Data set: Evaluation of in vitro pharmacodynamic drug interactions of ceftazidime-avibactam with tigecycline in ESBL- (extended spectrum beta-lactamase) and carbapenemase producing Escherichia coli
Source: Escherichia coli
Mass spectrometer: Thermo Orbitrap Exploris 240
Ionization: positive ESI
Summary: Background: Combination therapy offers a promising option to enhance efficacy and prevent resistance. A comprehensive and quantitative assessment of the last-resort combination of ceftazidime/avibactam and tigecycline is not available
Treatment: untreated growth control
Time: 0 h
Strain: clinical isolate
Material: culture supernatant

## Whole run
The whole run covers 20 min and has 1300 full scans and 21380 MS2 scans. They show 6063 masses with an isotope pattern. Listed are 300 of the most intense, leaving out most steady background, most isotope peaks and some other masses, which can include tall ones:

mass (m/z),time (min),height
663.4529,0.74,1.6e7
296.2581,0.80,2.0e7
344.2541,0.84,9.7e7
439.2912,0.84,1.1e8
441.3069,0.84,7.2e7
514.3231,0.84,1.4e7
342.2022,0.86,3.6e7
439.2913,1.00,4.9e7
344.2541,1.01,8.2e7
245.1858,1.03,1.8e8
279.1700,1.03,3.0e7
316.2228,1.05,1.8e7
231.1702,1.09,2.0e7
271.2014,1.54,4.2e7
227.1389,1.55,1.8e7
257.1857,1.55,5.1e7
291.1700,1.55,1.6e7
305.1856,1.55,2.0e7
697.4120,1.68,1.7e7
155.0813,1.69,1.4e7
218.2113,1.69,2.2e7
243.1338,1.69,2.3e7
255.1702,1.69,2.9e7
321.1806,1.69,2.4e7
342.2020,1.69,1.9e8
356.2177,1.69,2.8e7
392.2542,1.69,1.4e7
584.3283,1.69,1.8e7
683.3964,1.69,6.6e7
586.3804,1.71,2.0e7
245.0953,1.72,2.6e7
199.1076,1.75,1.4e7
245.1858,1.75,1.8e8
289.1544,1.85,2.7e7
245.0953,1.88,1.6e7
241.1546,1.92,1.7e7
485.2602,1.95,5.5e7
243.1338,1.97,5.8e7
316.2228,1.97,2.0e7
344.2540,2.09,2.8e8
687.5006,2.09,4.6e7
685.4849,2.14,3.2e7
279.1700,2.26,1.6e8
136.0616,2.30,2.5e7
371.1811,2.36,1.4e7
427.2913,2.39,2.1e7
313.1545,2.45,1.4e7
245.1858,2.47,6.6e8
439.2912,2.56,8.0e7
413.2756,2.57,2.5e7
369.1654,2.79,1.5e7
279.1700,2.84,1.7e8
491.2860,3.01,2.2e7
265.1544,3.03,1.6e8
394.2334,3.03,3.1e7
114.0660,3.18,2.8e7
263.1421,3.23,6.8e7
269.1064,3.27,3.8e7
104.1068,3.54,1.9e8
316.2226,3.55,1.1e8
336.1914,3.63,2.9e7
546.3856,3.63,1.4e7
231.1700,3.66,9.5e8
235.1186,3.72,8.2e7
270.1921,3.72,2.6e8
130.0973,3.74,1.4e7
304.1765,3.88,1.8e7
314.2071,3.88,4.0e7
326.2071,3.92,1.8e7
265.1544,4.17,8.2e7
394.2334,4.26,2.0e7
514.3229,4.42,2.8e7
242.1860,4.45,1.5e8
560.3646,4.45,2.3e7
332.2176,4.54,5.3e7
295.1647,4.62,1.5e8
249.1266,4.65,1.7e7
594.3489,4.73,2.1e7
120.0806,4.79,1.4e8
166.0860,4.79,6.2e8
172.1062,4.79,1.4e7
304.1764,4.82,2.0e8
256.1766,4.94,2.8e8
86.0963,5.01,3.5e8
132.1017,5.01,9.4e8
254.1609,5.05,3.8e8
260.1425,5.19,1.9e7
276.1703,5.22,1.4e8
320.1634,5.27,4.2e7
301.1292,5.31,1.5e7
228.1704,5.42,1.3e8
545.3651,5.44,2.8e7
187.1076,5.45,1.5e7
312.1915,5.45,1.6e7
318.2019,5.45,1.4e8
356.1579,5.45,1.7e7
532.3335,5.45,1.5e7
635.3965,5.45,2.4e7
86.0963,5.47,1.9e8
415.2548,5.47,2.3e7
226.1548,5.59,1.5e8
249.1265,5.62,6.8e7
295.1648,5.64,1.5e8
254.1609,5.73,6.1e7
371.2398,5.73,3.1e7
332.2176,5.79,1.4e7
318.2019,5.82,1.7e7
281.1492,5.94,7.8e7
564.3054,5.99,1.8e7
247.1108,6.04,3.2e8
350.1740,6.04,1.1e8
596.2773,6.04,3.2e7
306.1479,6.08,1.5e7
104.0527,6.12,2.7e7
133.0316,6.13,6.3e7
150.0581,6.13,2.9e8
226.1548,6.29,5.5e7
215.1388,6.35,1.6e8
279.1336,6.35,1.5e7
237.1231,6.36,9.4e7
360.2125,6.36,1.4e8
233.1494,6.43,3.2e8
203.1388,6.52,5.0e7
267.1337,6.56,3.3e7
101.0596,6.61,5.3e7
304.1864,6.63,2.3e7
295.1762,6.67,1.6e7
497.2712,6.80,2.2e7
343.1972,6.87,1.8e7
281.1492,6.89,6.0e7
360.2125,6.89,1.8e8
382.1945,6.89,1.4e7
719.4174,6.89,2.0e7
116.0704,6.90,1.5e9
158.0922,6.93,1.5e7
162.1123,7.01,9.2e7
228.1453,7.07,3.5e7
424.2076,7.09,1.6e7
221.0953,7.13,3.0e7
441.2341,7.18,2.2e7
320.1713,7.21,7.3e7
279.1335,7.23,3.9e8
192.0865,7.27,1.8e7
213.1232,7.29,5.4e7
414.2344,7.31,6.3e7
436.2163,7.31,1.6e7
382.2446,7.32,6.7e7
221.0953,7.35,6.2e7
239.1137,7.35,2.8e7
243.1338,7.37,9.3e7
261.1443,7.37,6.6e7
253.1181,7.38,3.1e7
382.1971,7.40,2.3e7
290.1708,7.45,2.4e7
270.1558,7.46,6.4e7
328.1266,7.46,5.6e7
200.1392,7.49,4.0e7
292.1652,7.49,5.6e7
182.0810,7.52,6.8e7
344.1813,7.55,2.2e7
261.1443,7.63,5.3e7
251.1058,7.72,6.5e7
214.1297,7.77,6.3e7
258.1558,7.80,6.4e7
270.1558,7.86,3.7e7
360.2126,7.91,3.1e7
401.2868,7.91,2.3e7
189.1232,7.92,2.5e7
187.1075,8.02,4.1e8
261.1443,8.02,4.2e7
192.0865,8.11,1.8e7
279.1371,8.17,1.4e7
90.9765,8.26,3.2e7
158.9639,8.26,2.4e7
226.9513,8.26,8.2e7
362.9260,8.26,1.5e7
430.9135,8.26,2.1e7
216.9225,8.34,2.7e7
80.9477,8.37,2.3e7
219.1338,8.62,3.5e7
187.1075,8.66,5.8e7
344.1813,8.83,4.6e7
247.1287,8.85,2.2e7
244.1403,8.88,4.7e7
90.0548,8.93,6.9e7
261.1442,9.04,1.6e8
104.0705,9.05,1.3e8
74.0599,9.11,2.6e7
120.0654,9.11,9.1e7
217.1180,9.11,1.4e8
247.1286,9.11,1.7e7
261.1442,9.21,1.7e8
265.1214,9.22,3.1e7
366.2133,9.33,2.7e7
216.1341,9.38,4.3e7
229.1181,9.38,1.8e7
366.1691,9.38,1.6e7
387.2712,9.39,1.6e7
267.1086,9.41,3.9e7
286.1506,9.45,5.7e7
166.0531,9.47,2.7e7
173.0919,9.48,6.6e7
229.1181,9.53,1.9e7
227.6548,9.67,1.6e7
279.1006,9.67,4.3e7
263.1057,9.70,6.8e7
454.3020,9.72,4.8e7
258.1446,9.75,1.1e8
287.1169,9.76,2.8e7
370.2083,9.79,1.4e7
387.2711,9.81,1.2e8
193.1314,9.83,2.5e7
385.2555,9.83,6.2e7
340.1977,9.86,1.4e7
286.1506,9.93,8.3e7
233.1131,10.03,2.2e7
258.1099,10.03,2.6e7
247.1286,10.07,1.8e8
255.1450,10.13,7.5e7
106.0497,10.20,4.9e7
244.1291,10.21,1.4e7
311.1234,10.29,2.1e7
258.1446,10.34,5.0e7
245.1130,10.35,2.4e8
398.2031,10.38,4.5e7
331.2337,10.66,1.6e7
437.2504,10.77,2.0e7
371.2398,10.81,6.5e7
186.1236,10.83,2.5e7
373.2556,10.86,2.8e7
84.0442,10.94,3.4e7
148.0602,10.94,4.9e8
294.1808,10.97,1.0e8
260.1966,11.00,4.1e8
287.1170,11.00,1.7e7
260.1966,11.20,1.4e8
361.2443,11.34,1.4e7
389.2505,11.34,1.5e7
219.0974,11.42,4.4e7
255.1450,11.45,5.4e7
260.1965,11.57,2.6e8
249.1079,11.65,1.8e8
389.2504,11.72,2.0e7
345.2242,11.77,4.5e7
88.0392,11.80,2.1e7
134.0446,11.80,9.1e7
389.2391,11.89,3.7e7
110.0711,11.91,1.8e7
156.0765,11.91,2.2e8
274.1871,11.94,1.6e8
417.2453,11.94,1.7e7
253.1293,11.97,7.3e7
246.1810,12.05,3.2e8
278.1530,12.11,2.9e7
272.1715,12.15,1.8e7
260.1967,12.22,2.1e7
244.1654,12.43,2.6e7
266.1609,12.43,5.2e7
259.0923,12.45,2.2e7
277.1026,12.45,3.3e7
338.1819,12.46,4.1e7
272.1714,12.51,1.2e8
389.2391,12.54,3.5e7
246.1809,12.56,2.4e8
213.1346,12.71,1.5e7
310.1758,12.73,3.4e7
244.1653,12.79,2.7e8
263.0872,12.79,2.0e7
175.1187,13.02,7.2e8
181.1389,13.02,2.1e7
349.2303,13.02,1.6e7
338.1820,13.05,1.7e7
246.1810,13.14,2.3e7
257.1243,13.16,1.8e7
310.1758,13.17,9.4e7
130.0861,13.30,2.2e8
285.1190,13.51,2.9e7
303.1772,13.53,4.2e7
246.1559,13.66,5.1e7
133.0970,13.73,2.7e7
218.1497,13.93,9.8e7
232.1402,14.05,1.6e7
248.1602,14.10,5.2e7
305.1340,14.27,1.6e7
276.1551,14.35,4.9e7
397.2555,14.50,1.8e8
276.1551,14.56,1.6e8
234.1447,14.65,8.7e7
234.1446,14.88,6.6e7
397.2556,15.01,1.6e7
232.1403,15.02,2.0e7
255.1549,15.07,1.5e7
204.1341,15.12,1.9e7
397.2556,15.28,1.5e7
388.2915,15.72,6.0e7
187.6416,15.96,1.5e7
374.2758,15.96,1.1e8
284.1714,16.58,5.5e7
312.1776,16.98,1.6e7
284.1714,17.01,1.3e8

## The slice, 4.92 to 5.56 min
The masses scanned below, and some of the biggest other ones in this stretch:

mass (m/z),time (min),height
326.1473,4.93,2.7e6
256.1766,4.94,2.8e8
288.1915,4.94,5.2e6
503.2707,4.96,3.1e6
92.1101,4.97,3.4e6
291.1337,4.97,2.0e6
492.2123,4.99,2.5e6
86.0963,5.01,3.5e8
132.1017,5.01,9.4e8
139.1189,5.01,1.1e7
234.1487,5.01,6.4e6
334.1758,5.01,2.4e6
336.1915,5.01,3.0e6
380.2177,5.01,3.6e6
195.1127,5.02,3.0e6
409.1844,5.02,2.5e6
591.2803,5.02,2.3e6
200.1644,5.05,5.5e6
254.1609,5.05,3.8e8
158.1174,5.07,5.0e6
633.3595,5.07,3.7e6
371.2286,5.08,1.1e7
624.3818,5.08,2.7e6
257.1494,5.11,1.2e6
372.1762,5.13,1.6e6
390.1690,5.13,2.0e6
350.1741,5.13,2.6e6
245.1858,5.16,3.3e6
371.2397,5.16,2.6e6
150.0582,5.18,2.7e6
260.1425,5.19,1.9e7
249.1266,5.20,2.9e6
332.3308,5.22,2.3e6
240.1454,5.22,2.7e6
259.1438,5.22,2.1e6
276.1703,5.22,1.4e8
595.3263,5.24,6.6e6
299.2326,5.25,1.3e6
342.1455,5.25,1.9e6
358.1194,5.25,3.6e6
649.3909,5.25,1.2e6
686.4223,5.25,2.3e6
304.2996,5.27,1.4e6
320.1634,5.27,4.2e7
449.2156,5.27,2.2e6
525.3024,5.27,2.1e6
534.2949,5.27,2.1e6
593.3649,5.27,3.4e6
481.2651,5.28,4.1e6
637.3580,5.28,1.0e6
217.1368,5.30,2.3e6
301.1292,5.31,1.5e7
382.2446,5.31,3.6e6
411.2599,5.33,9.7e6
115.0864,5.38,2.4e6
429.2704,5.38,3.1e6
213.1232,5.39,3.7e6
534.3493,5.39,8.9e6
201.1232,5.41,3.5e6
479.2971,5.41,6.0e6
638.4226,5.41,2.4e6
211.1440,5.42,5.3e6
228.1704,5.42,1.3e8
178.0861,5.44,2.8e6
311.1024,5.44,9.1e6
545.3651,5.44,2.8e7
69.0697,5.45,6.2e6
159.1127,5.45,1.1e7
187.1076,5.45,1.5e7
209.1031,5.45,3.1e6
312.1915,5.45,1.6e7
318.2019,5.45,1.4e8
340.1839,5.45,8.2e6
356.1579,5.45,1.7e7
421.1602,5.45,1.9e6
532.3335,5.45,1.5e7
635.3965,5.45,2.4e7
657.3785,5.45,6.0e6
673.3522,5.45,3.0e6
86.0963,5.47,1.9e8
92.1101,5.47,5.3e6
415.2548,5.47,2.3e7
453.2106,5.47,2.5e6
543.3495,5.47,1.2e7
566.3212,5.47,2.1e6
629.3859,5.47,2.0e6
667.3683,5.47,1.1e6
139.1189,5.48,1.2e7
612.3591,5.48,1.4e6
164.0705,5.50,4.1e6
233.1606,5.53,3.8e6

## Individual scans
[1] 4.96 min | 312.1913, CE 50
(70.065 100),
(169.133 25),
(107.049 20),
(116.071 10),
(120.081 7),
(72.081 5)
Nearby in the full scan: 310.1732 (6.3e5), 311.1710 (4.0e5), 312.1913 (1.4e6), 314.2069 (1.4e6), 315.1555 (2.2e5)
Tentatively Pro-Val-Pro, CC(C)C(NC(=O)C1CCCN1)C(=O)N1CCCC1C(=O)O or a related isomer (C15H25N3O4, [M+H]+). Estimated probability 0.63.
Peaks:
70.065: C4H8N+
72.081: C4H10N+
107.049: C7H7O+
116.071: C5H10NO2+
120.081: C8H10N+
169.133: C9H17N2O+

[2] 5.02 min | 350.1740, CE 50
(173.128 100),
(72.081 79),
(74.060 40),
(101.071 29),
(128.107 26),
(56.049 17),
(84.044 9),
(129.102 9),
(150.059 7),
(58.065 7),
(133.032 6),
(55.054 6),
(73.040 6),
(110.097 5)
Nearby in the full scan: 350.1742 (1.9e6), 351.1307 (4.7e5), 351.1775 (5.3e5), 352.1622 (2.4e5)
Tentatively Thr-Val-Met, CSCCC(NC(=O)C(NC(=O)C(N)C(C)O)C(C)C)C(=O)O or a related isomer (C14H27N3O5S, [M+H]+). Estimated probability 0.68.
Peaks:
55.054: C4H7+
56.049: C3H6N+
58.065: C3H8N+
72.081: C4H10N+
73.040: C2H5N2O+
74.060: C3H8NO+
84.044: C4H6NO+
101.071: C4H9N2O+
110.097: C7H12N+
128.107: C7H14NO+
129.102: C6H13N2O+
133.032: C5H9O2S+
150.059: C5H12NO2S+
173.128: C8H17N2O2+

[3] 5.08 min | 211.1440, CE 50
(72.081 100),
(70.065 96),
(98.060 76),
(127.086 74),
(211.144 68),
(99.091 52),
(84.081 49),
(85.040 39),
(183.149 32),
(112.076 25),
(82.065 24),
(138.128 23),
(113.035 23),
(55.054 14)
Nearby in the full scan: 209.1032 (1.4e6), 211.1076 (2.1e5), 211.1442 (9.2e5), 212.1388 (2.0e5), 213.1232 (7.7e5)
Ion C11H19N2O2+, likely [M+H]+ of C11H18N2O2; structure open. Estimated probability 0.95.
Peaks:
55.054: C4H7+
70.065: C4H8N+
72.081: C4H10N+
82.065: C5H8N+
84.081: C5H10N+
85.040: C3H5N2O+
98.060: C5H8NO+
99.091: C5H11N2+
112.076: C6H10NO+ (C5H9NO lost)
113.035: C4H5N2O2+ (C7H14 lost)
127.086: C6H11N2O+ (C5H8O lost)
138.128: C9H16N+ (C2H3NO2 lost)
183.149: C10H19N2O+ (CO lost)
211.144: precursor

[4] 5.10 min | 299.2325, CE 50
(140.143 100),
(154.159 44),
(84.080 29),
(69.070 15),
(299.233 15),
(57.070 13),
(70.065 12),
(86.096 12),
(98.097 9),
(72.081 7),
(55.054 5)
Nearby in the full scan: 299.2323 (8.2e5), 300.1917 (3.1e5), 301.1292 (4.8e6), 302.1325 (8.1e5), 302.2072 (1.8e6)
Ion C16H31N2O3+, likely [M+H]+ of C16H30N2O3; structure open. Estimated probability 0.94.
Chance of each structure for C16H30N2O3 [M+H]+:
CC(C)CC(NC(=O)C(C(C)C)N1CCCCC1)C(=O)O, p=0.07
CCC(C)C(NC(=O)C(C(C)C)N1CCCCC1)C(=O)O (in silico), p=0.07
other, p=0.86
Peaks:
55.054: C4H7+
57.070: C4H9+
69.070: C5H9+
70.065: C4H8N+
72.081: C4H10N+
84.080: C5H10N+
86.096: C5H12N+
98.097: C6H12N+
140.143: C9H18N+
154.159: C10H20N+
299.233: precursor

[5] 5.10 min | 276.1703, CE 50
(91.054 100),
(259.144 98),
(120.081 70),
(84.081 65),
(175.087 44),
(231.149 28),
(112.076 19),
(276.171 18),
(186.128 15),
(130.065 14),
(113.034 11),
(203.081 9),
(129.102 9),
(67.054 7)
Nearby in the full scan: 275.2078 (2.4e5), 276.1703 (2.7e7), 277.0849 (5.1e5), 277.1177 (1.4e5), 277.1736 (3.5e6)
Ion C15H22N3O2+, likely [M+H]+ of C15H21N3O2; structure open. Estimated probability 0.97.
Chance of each structure for C15H21N3O2 [M+H]+:
3-(4-aminobutyl)-6-benzylpiperazine-2,5-dione, NCCCCC1NC(=O)C(Cc2ccccc2)NC1=O, p=0.17
CC(C)(N)CC1NC(=O)C(Cc2ccccc2)NC1=O (in silico), p=0.05
other, p=0.78
Peaks:
67.054: C5H7+
84.081: C5H10N+
91.054: C7H7+
112.076: C6H10NO+
113.034: C4H5N2O2+
120.081: C8H10N+
129.102: C6H13N2O+
130.065: C9H8N+
175.087: C10H11N2O+
186.128: C13H16N+ (C2H6N2O2 lost)
203.081: C11H11N2O2+ (C4H11N lost)
231.149: C14H19N2O+ (CH3NO lost)
259.144: C15H19N2O2+ (NH3 lost)
276.171: precursor

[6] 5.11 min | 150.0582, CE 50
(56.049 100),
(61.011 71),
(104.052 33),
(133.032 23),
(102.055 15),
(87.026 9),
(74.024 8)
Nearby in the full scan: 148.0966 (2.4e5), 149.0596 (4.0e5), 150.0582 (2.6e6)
Putatively Methionine (C5H11NO2S, [M+H]+): CSCCC(N)C(=O)O.
Peaks:
56.049: C3H6N+ (C2H6O2S lost)
61.011: C2H5S+ (C3H7NO2 lost)
74.024: C2H4NO2+ (C3H8S lost)
87.026: C4H7S+ (CH5NO2 lost)
102.055: C4H8NO2+ (CH4S lost)
104.052: C4H10NS+ (CH2O2 lost)
133.032: C5H9O2S+ (NH3 lost)

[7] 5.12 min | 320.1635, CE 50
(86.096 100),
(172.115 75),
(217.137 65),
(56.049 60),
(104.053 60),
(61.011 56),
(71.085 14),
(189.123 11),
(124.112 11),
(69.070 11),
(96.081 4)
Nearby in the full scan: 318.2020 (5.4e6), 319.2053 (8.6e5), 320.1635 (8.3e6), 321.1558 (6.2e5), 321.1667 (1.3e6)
Ion C13H26N3O4S+, likely [M+H]+ of C13H25N3O4S; structure open. Estimated probability 1.00. Likely class: Carboxylic acids and derivatives.
Chance of each structure for C13H25N3O4S [M+H]+:
Met-Ile-Gly, CCC(C)C(NC(=O)C(N)CCSC)C(=O)NCC(=O)O, p=0.35
Met-Leu-Gly, CSCCC(N)C(=O)NC(CC(C)C)C(=O)NCC(=O)O, p=0.08
other, p=0.57
Peaks:
56.049: C3H6N+
61.011: C2H5S+
69.070: C5H9+
71.085: C5H11+
86.096: C5H12N+
96.081: C6H10N+
104.053: C4H10NS+
124.112: C8H14N+
172.115: C9H18NS+
189.123: C8H17N2O3+
217.137: C10H21N2OS+

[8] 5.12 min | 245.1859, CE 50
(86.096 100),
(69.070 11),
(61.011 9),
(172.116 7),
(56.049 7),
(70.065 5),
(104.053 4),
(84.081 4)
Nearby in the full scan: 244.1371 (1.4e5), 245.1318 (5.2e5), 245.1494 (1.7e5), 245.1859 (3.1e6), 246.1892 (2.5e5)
Ion C12H25N2O3+, likely [M+H]+ of C12H24N2O3; structure open. Estimated probability 0.99. Likely class: Carboxylic acids and derivatives.
Peaks:
56.049: C3H6N+
69.070: C5H9+
70.065: C4H8N+
84.081: C5H10N+
86.096: C5H12N+

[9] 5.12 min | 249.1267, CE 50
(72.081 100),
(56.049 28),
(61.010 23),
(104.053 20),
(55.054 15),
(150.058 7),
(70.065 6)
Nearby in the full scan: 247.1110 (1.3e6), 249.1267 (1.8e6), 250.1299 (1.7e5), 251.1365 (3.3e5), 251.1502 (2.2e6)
[M+H]+ of C10H20N2O3S; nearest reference S(C)CCC(NC(=O)C(N)C(C)C)C(=O)O, or a close isomer.
Peaks:
55.054: C4H7+
56.049: C3H6N+
70.065: C4H8N+
72.081: C4H10N+
104.053: C4H10NS+
150.058: C5H12NO2S+ (C5H9NO lost)

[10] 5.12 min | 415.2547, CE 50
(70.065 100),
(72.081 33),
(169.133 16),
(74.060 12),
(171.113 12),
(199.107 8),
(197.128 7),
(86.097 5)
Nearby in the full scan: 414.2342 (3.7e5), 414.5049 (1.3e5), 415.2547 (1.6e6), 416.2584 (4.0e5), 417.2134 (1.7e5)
Ion C19H35N4O6+, likely [M+H]+ of C19H34N4O6; structure open. Estimated probability 1.00.
Chance of each structure for C19H34N4O6 [M+H]+:
CC(C)C(NC(=O)C(NC(=O)C1CCCN1C(=O)C(N)C(C)O)C(C)C)C(=O)O (in silico), p=0.21
other, p=0.79
Peaks:
70.065: C4H8N+
72.081: C4H10N+
74.060: C3H8NO+
86.097: C5H12N+
169.133: C9H17N2O+
171.113: C8H15N2O2+
197.128: C10H17N2O2+
199.107: C9H15N2O3+

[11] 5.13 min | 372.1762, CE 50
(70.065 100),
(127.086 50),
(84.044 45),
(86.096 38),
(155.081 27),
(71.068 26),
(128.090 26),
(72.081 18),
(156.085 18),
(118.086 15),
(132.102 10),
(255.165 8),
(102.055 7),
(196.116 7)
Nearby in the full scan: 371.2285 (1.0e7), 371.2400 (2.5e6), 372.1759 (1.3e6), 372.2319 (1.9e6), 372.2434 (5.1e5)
The ion is C16H26N3O7+. Estimated probability 0.95.
Peaks:
70.065: C4H8N+
72.081: C4H10N+
84.044: C4H6NO+
86.096: C5H12N+
102.055: C4H8NO2+
118.086: C5H12NO2+
127.086: C6H11N2O+
132.102: C6H14NO2+
155.081: C7H11N2O2+

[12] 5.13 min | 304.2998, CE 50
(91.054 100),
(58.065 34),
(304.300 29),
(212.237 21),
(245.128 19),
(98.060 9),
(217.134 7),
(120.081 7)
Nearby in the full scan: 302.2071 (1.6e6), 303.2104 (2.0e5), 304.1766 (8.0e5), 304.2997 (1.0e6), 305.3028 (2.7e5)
Benzododecinium, CCCCCCCCCCCC[N+](C)(C)Cc1ccccc1 or a close isomer (C21H38N, [M]+). Estimated probability 0.98.
Peaks:
58.065: C3H8N+
91.054: C7H7+
120.081: C8H10N+
212.237: C14H30N+ (C7H8 lost)
304.300: precursor

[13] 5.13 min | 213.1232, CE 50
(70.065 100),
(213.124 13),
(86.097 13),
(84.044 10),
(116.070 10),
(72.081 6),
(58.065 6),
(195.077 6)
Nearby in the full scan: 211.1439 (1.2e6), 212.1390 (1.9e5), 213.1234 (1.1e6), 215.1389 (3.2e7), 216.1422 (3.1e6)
The ion is C10H17N2O3+. Estimated probability 1.00.
Peaks:
58.065: C3H8N+
70.065: C4H8N+
72.081: C4H10N+
84.044: C4H6NO+
86.097: C5H12N+
116.070: C5H10NO2+ (C5H7NO lost)
213.124: precursor

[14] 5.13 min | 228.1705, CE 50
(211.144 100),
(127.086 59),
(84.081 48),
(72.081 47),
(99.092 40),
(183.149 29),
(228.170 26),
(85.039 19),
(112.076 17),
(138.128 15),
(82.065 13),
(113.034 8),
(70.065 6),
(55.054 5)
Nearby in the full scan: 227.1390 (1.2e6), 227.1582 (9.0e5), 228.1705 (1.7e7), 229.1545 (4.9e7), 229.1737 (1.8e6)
The ion is C11H22N3O2+. Estimated probability 0.97.
Chance of each structure for C11H21N3O2 [M+H]+:
3-(4-aminobutyl)-6-propan-2-ylpiperazine-2,5-dione, CC(C)C1NC(=O)C(CCCCN)NC1=O (in silico), p=0.10
other, p=0.90
Peaks:
55.054: C4H7+
70.065: C4H8N+
72.081: C4H10N+
82.065: C5H8N+
84.081: C5H10N+
85.039: C3H5N2O+
99.092: C5H11N2+
112.076: C6H10NO+
113.034: C4H5N2O2+
127.086: C6H11N2O+
138.128: C9H16N+ (C2H6N2O2 lost)
183.149: C10H19N2O+ (CH3NO lost)
211.144: C11H19N2O2+ (NH3 lost)
228.170: precursor

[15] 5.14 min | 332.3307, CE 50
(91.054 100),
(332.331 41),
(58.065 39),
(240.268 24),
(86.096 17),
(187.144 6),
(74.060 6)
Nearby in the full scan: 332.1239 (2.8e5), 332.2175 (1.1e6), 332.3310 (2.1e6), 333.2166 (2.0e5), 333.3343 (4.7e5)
The ion is C23H42N+. Estimated probability 1.00.
Peaks:
58.065: C3H8N+
86.096: C5H12N+
91.054: C7H7+
240.268: C16H34N+ (C7H8 lost)
332.331: precursor

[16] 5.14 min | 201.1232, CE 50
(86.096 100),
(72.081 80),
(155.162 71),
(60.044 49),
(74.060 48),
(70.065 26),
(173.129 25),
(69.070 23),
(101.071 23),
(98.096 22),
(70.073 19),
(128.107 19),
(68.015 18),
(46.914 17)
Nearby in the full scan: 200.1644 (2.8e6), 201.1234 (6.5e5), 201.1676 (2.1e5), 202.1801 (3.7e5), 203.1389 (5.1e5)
The ion is C9H17N2O3+. Estimated probability 1.00. Likely class: Carboxylic acids and derivatives.
Chance of each structure:
CC(C)CC1N=C(O)C(CO)N=C1O as [M+H]+, p=0.15
Cyclo-(Ile-Ser), CCC(C)C1NC(=O)C(CO)NC1=O as [M+H]+, p=0.07
Serylleucine, CC(C)CC(NC(=O)C(N)CO)C(=O)O as [M+H-H2O]+, p=0.05
Ser-Ile, CCC(C)C(NC(=O)C(N)CO)C(=O)O as [M+H-H2O]+, p=0.04
other, p=0.69
Peaks:
60.044: C2H6NO+
69.070: C5H9+
70.065: C4H8N+
72.081: C4H10N+
74.060: C3H8NO+
86.096: C5H12N+
98.096: C6H12N+
101.071: C4H9N2O+
128.107: C7H14NO+ (C2H3NO2 lost)
173.129: C8H17N2O2+ (CO lost)

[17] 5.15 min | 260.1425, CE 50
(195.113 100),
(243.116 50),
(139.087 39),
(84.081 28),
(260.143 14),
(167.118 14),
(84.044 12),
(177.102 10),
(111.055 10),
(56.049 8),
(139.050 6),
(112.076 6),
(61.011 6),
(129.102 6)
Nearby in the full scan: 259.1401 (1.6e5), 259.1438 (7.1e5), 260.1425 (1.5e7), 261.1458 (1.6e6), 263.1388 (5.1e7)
Ion C11H22N3O2S+, likely [M+H]+ of C11H21N3O2S; structure open. Estimated probability 0.87.
Peaks:
56.049: C3H6N+
61.011: C2H5S+
84.044: C4H6NO+
84.081: C5H10N+
111.055: C5H7N2O+
112.076: C6H10NO+
129.102: C6H13N2O+
139.050: C6H7N2O2+
139.087: C7H11N2O+
167.118: C9H15N2O+ (C2H7NOS lost)
177.102: C10H13N2O+
195.113: C10H15N2O2+
243.116: C11H19N2O2S+ (NH3 lost)
260.143: precursor

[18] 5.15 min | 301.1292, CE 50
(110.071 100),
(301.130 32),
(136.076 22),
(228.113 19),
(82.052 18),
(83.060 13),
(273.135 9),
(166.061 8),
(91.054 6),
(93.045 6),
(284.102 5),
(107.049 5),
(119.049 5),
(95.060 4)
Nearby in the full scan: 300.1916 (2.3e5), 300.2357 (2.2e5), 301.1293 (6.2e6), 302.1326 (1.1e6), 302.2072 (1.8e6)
Ion C15H17N4O3+, likely [M+H]+ of C15H16N4O3; structure open. Estimated probability 0.93. Likely class: Carboxylic acids and derivatives.
Chance of each structure:
O=C1NC(Cc2cnc[nH]2)C(=O)NC1Cc1ccc(O)cc1 as [M+H]+ (in silico), p=0.19
YH dipeptide, NC(Cc1ccc(O)cc1)C(=O)NC(Cc1cnc[nH]1)C(=O)O as [M+H-H2O]+, p=0.05
other, p=0.76
Peaks:
83.060: C4H7N2+
91.054: C7H7+
93.045: C5H5N2+
95.060: C5H7N2+
107.049: C7H7O+
110.071: C5H8N3+
119.049: C8H7O+
136.076: C8H10NO+
166.061: C7H8N3O2+
228.113: C13H14N3O+ (C2H3NO2 lost)
273.135: C14H17N4O2+ (CO lost)
284.102: C15H14N3O3+ (NH3 lost)
301.130: precursor

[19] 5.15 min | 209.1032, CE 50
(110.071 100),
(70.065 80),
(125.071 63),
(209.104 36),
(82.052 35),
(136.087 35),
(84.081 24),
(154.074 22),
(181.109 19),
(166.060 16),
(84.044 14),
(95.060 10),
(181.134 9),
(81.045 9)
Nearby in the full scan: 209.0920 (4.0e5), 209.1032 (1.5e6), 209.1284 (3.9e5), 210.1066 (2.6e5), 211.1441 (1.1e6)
The ion is C9H13N4O2+. Estimated probability 0.99. Likely class: Carboxylic acids and derivatives.
Peaks:
70.065: C4H8N+
81.045: C4H5N2+
84.044: C4H6NO+
84.081: C5H10N+
95.060: C5H7N2+
110.071: C5H8N3+ (C4H5NO2 lost)
125.071: C6H9N2O+ (C3H4N2O lost)
136.087: C7H10N3+ (C2H3NO2 lost)
154.074: C7H10N2O2+•
166.060: C7H8N3O2+ (C2H5N lost)
181.109: C8H13N4O+ (CO lost)
209.104: precursor

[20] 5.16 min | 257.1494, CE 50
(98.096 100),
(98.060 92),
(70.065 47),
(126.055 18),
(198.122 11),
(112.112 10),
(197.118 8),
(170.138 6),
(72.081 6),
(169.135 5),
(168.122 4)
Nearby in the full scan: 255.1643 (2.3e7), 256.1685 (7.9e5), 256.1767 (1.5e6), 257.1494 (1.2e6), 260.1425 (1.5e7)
The ion is C12H21N2O4+. Estimated probability 0.90.
Chance of each structure for C12H20N2O4 [M+H]+:
CCC(C)C(NC(=O)C1CCCN1C=O)C(=O)O (in silico), p=0.06
CC(C)CC(NC(=O)C1CCCN1C=O)C(=O)O (in silico), p=0.04
other, p=0.90
Peaks:
70.065: C4H8N+
72.081: C4H10N+
98.060: C5H8NO+
98.096: C6H12N+
112.112: C7H14N+
126.055: C6H8NO2+

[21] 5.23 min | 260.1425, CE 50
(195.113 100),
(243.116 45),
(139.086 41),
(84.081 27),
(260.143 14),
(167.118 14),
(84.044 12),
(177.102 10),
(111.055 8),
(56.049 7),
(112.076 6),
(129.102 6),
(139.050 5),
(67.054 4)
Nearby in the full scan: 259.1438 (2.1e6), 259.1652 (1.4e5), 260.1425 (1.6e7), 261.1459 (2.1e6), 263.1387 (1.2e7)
Ion C11H22N3O2S+, likely [M+H]+ of C11H21N3O2S; structure open. Estimated probability 0.87.
Peaks:
56.049: C3H6N+
67.054: C5H7+
84.044: C4H6NO+
84.081: C5H10N+
111.055: C5H7N2O+
112.076: C6H10NO+
129.102: C6H13N2O+
139.050: C6H7N2O2+
139.086: C7H11N2O+
167.118: C9H15N2O+ (C2H7NOS lost)
177.102: C10H13N2O+
195.113: C10H15N2O2+
243.116: C11H19N2O2S+ (NH3 lost)
260.143: precursor

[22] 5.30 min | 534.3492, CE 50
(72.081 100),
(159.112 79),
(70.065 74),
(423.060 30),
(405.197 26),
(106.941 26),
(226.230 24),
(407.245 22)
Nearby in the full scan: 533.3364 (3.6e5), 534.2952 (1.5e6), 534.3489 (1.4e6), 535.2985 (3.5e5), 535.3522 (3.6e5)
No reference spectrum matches. No formula scored well. By mass alone: 159.112 C7H15N2O2+, 72.081 C4H10N+, 70.065 C4H8N+. Possible markers: 70.065 (proline immonium). The spectrum may be mixed.

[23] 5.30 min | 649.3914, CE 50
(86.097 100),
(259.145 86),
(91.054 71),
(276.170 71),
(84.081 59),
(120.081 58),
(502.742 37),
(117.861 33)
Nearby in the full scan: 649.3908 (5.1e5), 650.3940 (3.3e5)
Best ion formula, uncertain: C32H53N6O8+. Estimated probability 0.54.
Peaks:
84.081: C5H10N+
86.097: C5H12N+
91.054: C7H7+
120.081: C8H10N+
259.145: C15H19N2O2+
276.170: C15H22N3O2+

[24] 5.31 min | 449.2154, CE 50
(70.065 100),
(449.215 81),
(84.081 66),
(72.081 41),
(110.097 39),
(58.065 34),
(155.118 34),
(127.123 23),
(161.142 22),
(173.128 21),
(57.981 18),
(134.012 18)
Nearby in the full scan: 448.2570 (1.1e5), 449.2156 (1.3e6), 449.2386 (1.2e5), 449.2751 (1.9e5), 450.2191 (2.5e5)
[M+K]+ of C20H34N4O5; probably CC(C)C(N)C(=O)NC(C(=O)N1CCCC1C(=O)N1CCCC1C(=O)O)C(C)C or a near isomer. Estimated probability 0.74. Likely class: Polypeptides. Another ion of the same compound would help confirm this.
Peaks:
58.065: C3H8N+
70.065: C4H8N+
72.081: C4H10N+
84.081: C5H10N+
110.097: C7H12N+
127.123: C7H15N2+
134.012: C4H5KN3+
155.118: C8H15N2O+
173.128: C8H17N2O2+
449.215: precursor

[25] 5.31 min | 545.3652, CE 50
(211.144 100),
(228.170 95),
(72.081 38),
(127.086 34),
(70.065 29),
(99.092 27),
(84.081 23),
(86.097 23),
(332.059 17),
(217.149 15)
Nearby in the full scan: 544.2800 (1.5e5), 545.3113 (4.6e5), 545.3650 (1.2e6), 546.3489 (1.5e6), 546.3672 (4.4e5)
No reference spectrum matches. Candidate ion formulas, none certain: C25H49N6O7+, score 0.13. By mass alone: 127.086 C6H11N2O+, 99.092 C5H11N2+, 86.097 C5H12N+, 84.081 C5H10N+, 72.081 C4H10N+, 70.065 C4H8N+. Possible markers: 86.097 (leucine or isoleucine immonium), 84.081 (lysine or pipecolate immonium), 70.065 (proline immonium).

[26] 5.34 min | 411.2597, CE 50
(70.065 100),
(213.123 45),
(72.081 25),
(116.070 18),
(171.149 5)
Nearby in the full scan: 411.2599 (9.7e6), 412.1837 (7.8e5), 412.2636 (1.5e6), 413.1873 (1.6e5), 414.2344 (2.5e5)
Appears at about the same time as scan 24, and together they fit one molecule, C20H34N4O5, as [M+K]+ there and [M+H]+ here. Tentatively CC(C)C(N)C(=O)NC(C(=O)N1CCCC1C(=O)N1CCCC1C(=O)O)C(C)C or a related isomer (C20H34N4O5, [M+H]+). Estimated probability 0.56.
Peaks:
70.065: C4H8N+
72.081: C4H10N+
116.070: C5H10NO2+
171.149: C9H19N2O+
213.123: C10H17N2O3+

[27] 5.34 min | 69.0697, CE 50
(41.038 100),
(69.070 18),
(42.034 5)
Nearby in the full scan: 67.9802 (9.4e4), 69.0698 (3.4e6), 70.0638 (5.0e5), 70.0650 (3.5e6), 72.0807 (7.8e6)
Best ion formula, uncertain: C5H9+. Estimated probability 0.88.
Chance of each structure for C5H10O [M+H-H2O]+:
2-methyl-3-buten-2-ol, C=CC(C)(C)O, p=0.11
PRENOL, CC(C)=CCO, p=0.04
other, p=0.85
Peaks:
41.038: C3H5+ (C2H4 lost)
69.070: precursor

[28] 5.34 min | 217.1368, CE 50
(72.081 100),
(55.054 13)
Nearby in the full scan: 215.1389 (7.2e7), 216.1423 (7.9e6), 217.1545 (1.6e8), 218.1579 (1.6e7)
Best ion formula, uncertain: C10H21N2OS+. May be an in-source fragment. Estimated probability 0.83. The spectrum may be mixed.
Peaks:
55.054: C4H7+
72.081: C4H10N+

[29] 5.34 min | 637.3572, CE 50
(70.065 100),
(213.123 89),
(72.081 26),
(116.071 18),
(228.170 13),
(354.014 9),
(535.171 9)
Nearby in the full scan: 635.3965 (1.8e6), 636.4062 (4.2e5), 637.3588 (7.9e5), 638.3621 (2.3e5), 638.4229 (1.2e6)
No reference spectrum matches. No formula scored well. By mass alone: 116.071 C5H10NO2+, 72.081 C4H10N+, 70.065 C4H8N+. Possible markers: 70.065 (proline immonium).

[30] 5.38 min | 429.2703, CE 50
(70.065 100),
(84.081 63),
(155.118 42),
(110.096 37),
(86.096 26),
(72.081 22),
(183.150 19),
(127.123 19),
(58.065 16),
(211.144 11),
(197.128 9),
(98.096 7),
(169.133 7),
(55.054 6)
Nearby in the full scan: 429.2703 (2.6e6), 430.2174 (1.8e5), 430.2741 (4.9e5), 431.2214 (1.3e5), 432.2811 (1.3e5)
Ion C20H37N4O6+, likely [M+H]+ of C20H36N4O6; structure open. Estimated probability 0.95.
Peaks:
55.054: C4H7+
58.065: C3H8N+
70.065: C4H8N+
72.081: C4H10N+
84.081: C5H10N+
86.096: C5H12N+
98.096: C6H12N+
110.096: C7H12N+
127.123: C7H15N2+
155.118: C8H15N2O+
169.133: C9H17N2O+
183.150: C10H19N2O+
197.128: C10H17N2O2+
211.144: C11H19N2O2+

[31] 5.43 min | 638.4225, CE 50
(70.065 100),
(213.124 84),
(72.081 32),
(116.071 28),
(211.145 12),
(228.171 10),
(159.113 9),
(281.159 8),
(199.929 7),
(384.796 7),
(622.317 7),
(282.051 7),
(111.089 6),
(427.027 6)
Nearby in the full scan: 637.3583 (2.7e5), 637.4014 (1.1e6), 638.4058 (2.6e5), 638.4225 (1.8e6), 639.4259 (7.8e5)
Ion C31H56N7O7+, likely [M+H]+ of C31H55N7O7; structure open. Estimated probability 0.90.
Peaks:
70.065: C4H8N+
72.081: C4H10N+
116.071: C5H10NO2+
159.113: C7H15N2O2+
211.145: C11H19N2O2+
213.124: C10H17N2O3+
228.171: C11H22N3O2+
281.159: C12H25O7+
282.051: C14H8N3O4+

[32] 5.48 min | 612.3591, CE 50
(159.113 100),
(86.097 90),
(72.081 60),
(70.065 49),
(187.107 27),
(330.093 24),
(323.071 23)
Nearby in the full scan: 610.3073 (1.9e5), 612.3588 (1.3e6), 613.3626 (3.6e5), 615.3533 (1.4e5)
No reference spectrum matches. No formula scored well. By mass alone: 159.113 C7H15N2O2+, 86.097 C5H12N+, 72.081 C4H10N+, 70.065 C4H8N+. Possible markers: 86.097 (leucine or isoleucine immonium), 70.065 (proline immonium).

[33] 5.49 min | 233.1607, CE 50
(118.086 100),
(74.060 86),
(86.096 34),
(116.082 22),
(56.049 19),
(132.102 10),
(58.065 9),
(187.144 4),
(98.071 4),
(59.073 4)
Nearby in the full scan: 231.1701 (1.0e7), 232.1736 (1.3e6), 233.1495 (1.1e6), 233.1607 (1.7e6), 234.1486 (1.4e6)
The ion is C9H21N4O3+. Estimated probability 0.93.
Peaks:
56.049: C3H6N+
58.065: C3H8N+
74.060: C3H8NO+
86.096: C5H12N+
98.071: C4H8N3+
116.082: C4H10N3O+
118.086: C5H12NO2+
132.102: C6H14NO2+

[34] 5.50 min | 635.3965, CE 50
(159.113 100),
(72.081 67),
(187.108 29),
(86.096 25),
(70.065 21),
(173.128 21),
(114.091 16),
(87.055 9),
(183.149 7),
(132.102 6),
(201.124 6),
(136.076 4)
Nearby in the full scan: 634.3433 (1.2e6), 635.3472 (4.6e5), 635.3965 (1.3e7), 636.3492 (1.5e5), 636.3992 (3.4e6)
Ion C28H55N6O10+, likely [2M+H]+ of C14H27N3O5; structure open. Another ion of the same compound would help confirm this. Estimated probability 0.90.
Peaks:
70.065: C4H8N+
72.081: C4H10N+
86.096: C5H12N+
87.055: C3H7N2O+
114.091: C6H12NO+
132.102: C6H14NO2+
136.076: C8H10NO+
159.113: C7H15N2O2+
173.128: C8H17N2O2+
183.149: C10H19N2O+
187.108: C8H15N2O3+

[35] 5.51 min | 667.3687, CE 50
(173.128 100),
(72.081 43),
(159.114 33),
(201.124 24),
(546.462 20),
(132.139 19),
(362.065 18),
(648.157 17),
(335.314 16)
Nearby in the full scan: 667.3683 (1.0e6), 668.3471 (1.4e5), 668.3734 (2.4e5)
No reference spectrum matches. No formula scored well. By mass alone: 173.128 C8H17N2O2+, 72.081 C4H10N+.

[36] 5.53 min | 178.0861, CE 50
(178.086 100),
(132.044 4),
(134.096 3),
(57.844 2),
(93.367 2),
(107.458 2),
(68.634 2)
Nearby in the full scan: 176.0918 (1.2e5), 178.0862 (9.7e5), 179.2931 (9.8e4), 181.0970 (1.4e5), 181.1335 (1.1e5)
The ion is C10H12NO2+. May be an in-source fragment.

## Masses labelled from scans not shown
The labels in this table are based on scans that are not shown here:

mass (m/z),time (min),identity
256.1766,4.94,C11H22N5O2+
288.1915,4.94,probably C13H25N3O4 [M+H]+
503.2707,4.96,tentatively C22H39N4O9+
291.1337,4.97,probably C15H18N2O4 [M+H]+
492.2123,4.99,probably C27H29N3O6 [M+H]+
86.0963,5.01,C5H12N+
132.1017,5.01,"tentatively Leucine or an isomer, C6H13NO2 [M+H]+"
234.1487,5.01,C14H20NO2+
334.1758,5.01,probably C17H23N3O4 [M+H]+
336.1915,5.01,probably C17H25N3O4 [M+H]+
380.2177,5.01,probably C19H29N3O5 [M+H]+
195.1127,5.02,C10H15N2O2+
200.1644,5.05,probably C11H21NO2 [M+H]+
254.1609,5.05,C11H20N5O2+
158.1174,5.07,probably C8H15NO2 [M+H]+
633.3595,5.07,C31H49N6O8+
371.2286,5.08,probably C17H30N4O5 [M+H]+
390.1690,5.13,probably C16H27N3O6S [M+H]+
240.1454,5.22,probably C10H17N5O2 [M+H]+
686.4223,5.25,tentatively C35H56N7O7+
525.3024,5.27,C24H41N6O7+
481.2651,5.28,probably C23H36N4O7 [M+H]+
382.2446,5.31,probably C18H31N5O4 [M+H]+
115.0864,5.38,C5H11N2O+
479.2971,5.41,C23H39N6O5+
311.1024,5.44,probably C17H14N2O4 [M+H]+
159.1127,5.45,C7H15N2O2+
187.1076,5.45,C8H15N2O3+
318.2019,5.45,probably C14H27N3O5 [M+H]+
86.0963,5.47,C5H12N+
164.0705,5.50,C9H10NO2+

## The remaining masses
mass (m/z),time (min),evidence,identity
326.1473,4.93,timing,probably [M+K]+ of the molecule that gives 288.1915 (C13H25N3O4)
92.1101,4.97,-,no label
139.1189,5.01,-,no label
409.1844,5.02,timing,probably [M+K]+ of the molecule that gives 371.2286 (C17H30N4O5)
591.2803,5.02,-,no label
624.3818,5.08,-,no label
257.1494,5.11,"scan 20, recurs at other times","C12H21N2O4+ (perhaps background, or a peak's tail)"
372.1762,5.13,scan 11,C16H26N3O7+
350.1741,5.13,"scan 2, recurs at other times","tentatively Thr-Val-Met or an isomer, C14H27N3O5S [M+H]+ (perhaps background, or a peak's tail)"
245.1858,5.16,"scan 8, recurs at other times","probably C12H24N2O3 [M+H]+ (perhaps background, or a peak's tail)"
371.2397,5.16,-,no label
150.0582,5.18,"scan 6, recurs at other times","putatively Methionine, C5H11NO2S [M+H]+ (perhaps background, or a peak's tail)"
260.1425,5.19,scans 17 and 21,probably C11H21N3O2S [M+H]+
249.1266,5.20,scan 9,"tentatively CSCCC(NC(=O)C(N)C(C)C)C(=O)O or an isomer, C10H20N2O3S [M+H]+"
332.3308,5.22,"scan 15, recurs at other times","C23H42N+ (perhaps background, or a peak's tail)"
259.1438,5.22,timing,probably [M+H-NH3]+ of the molecule that gives 276.1703 (C15H21N3O2)
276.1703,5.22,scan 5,probably C15H21N3O2 [M+H]+
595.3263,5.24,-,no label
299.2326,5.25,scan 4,probably C16H30N2O3 [M+H]+
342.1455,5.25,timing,probably [M+Na]+ of the molecule that gives 320.1634 (C13H25N3O4S)
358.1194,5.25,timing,probably [M+K]+ of the molecule that gives 320.1634 (C13H25N3O4S)
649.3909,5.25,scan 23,tentatively C32H53N6O8+
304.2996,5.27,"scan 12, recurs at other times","Benzododecinium or an isomer, C21H38N [M]+, usually a lab contaminant (perhaps background, or a peak's tail)"
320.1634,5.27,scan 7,probably C13H25N3O4S [M+H]+
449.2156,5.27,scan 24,"likely CC(C)C(N)C(=O)NC(C(=O)N1CCCC1C(=O)N1CCCC1C(=O)O)C(C)C or an isomer, C20H34N4O5 [M+K]+"
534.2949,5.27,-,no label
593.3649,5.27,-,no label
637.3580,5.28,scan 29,no label
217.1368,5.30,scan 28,tentatively C10H21N2OS+ (the spectrum may be mixed)
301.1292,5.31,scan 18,probably C15H16N4O3 [M+H]+
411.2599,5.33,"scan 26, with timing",probably [M+H]+ of the molecule that gives 449.2156 (C20H34N4O5)
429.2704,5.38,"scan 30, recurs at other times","probably C20H36N4O6 [M+H]+ (perhaps background, or a peak's tail)"
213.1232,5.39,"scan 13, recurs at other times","C10H17N2O3+ (perhaps background, or a peak's tail)"
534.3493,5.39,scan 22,no label
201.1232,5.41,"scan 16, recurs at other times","C9H17N2O3+ (perhaps background, or a peak's tail)"
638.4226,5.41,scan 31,probably C31H55N7O7 [M+H]+
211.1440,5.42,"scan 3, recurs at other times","probably C11H18N2O2 [M+H]+ (perhaps background, or a peak's tail)"
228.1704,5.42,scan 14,C11H22N3O2+
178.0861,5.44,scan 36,probably C10H12NO2+
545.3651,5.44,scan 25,no label
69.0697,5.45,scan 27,tentatively C5H9+
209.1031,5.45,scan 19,C9H13N4O2+
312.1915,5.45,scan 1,"tentatively Pro-Val-Pro or an isomer, C15H25N3O4 [M+H]+"
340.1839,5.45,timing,probably [M+Na]+ of the molecule that gives 318.2019 (C14H27N3O5)
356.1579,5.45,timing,probably [M+K]+ of the molecule that gives 318.2019 (C14H27N3O5)
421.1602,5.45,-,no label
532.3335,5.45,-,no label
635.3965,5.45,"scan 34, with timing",probably [2M+H]+ of the molecule that gives 318.2019 (C14H27N3O5)
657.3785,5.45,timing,probably [2M+Na]+ of the molecule that gives 318.2019 (C14H27N3O5)
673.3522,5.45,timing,probably [2M+K]+ of the molecule that gives 318.2019 (C14H27N3O5)
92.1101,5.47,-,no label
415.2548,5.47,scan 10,probably C19H34N4O6 [M+H]+
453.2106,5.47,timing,probably [M+K]+ of the molecule that gives 415.2548 (C19H34N4O6)
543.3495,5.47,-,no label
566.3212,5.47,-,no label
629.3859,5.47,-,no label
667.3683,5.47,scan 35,no label
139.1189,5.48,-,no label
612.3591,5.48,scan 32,no label
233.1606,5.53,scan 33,C9H21N4O3+

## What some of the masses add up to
- At 4.94 min, 2 masses probably come from one molecule, C13H25N3O4: 288.1915 [M+H]+ and 326.1473 [M+K]+.
- At 5.08 min, 2 masses probably come from one molecule, C17H30N4O5: 371.2286 [M+H]+ and 409.1844 [M+K]+.
- At 5.22 min, 2 masses probably come from one molecule, C15H21N3O2: 276.1703 [M+H]+ and 259.1438 [M+H-NH3]+.
- At 5.27 min, 2 masses probably come from one molecule, likely CC(C)C(N)C(=O)NC(C(=O)N1CCCC1C(=O)N1CCCC1C(=O)O)C(C)C or an isomer (C20H34N4O5): 449.2156 [M+K]+ and 411.2599 [M+H]+.
- At 5.27 min, 3 masses probably come from one molecule, C13H25N3O4S: 320.1634 [M+H]+, 342.1455 [M+Na]+ and 358.1194 [M+K]+.
- At 5.45 min, 6 masses probably come from one molecule, C14H27N3O5: 318.2019 [M+H]+, 340.1839 [M+Na]+, 356.1579 [M+K]+, 635.3965 [2M+H]+, 657.3785 [2M+Na]+ and 673.3522 [2M+K]+.
- At 5.47 min, 2 masses probably come from one molecule, C19H34N4O6: 415.2548 [M+H]+ and 453.2106 [M+K]+.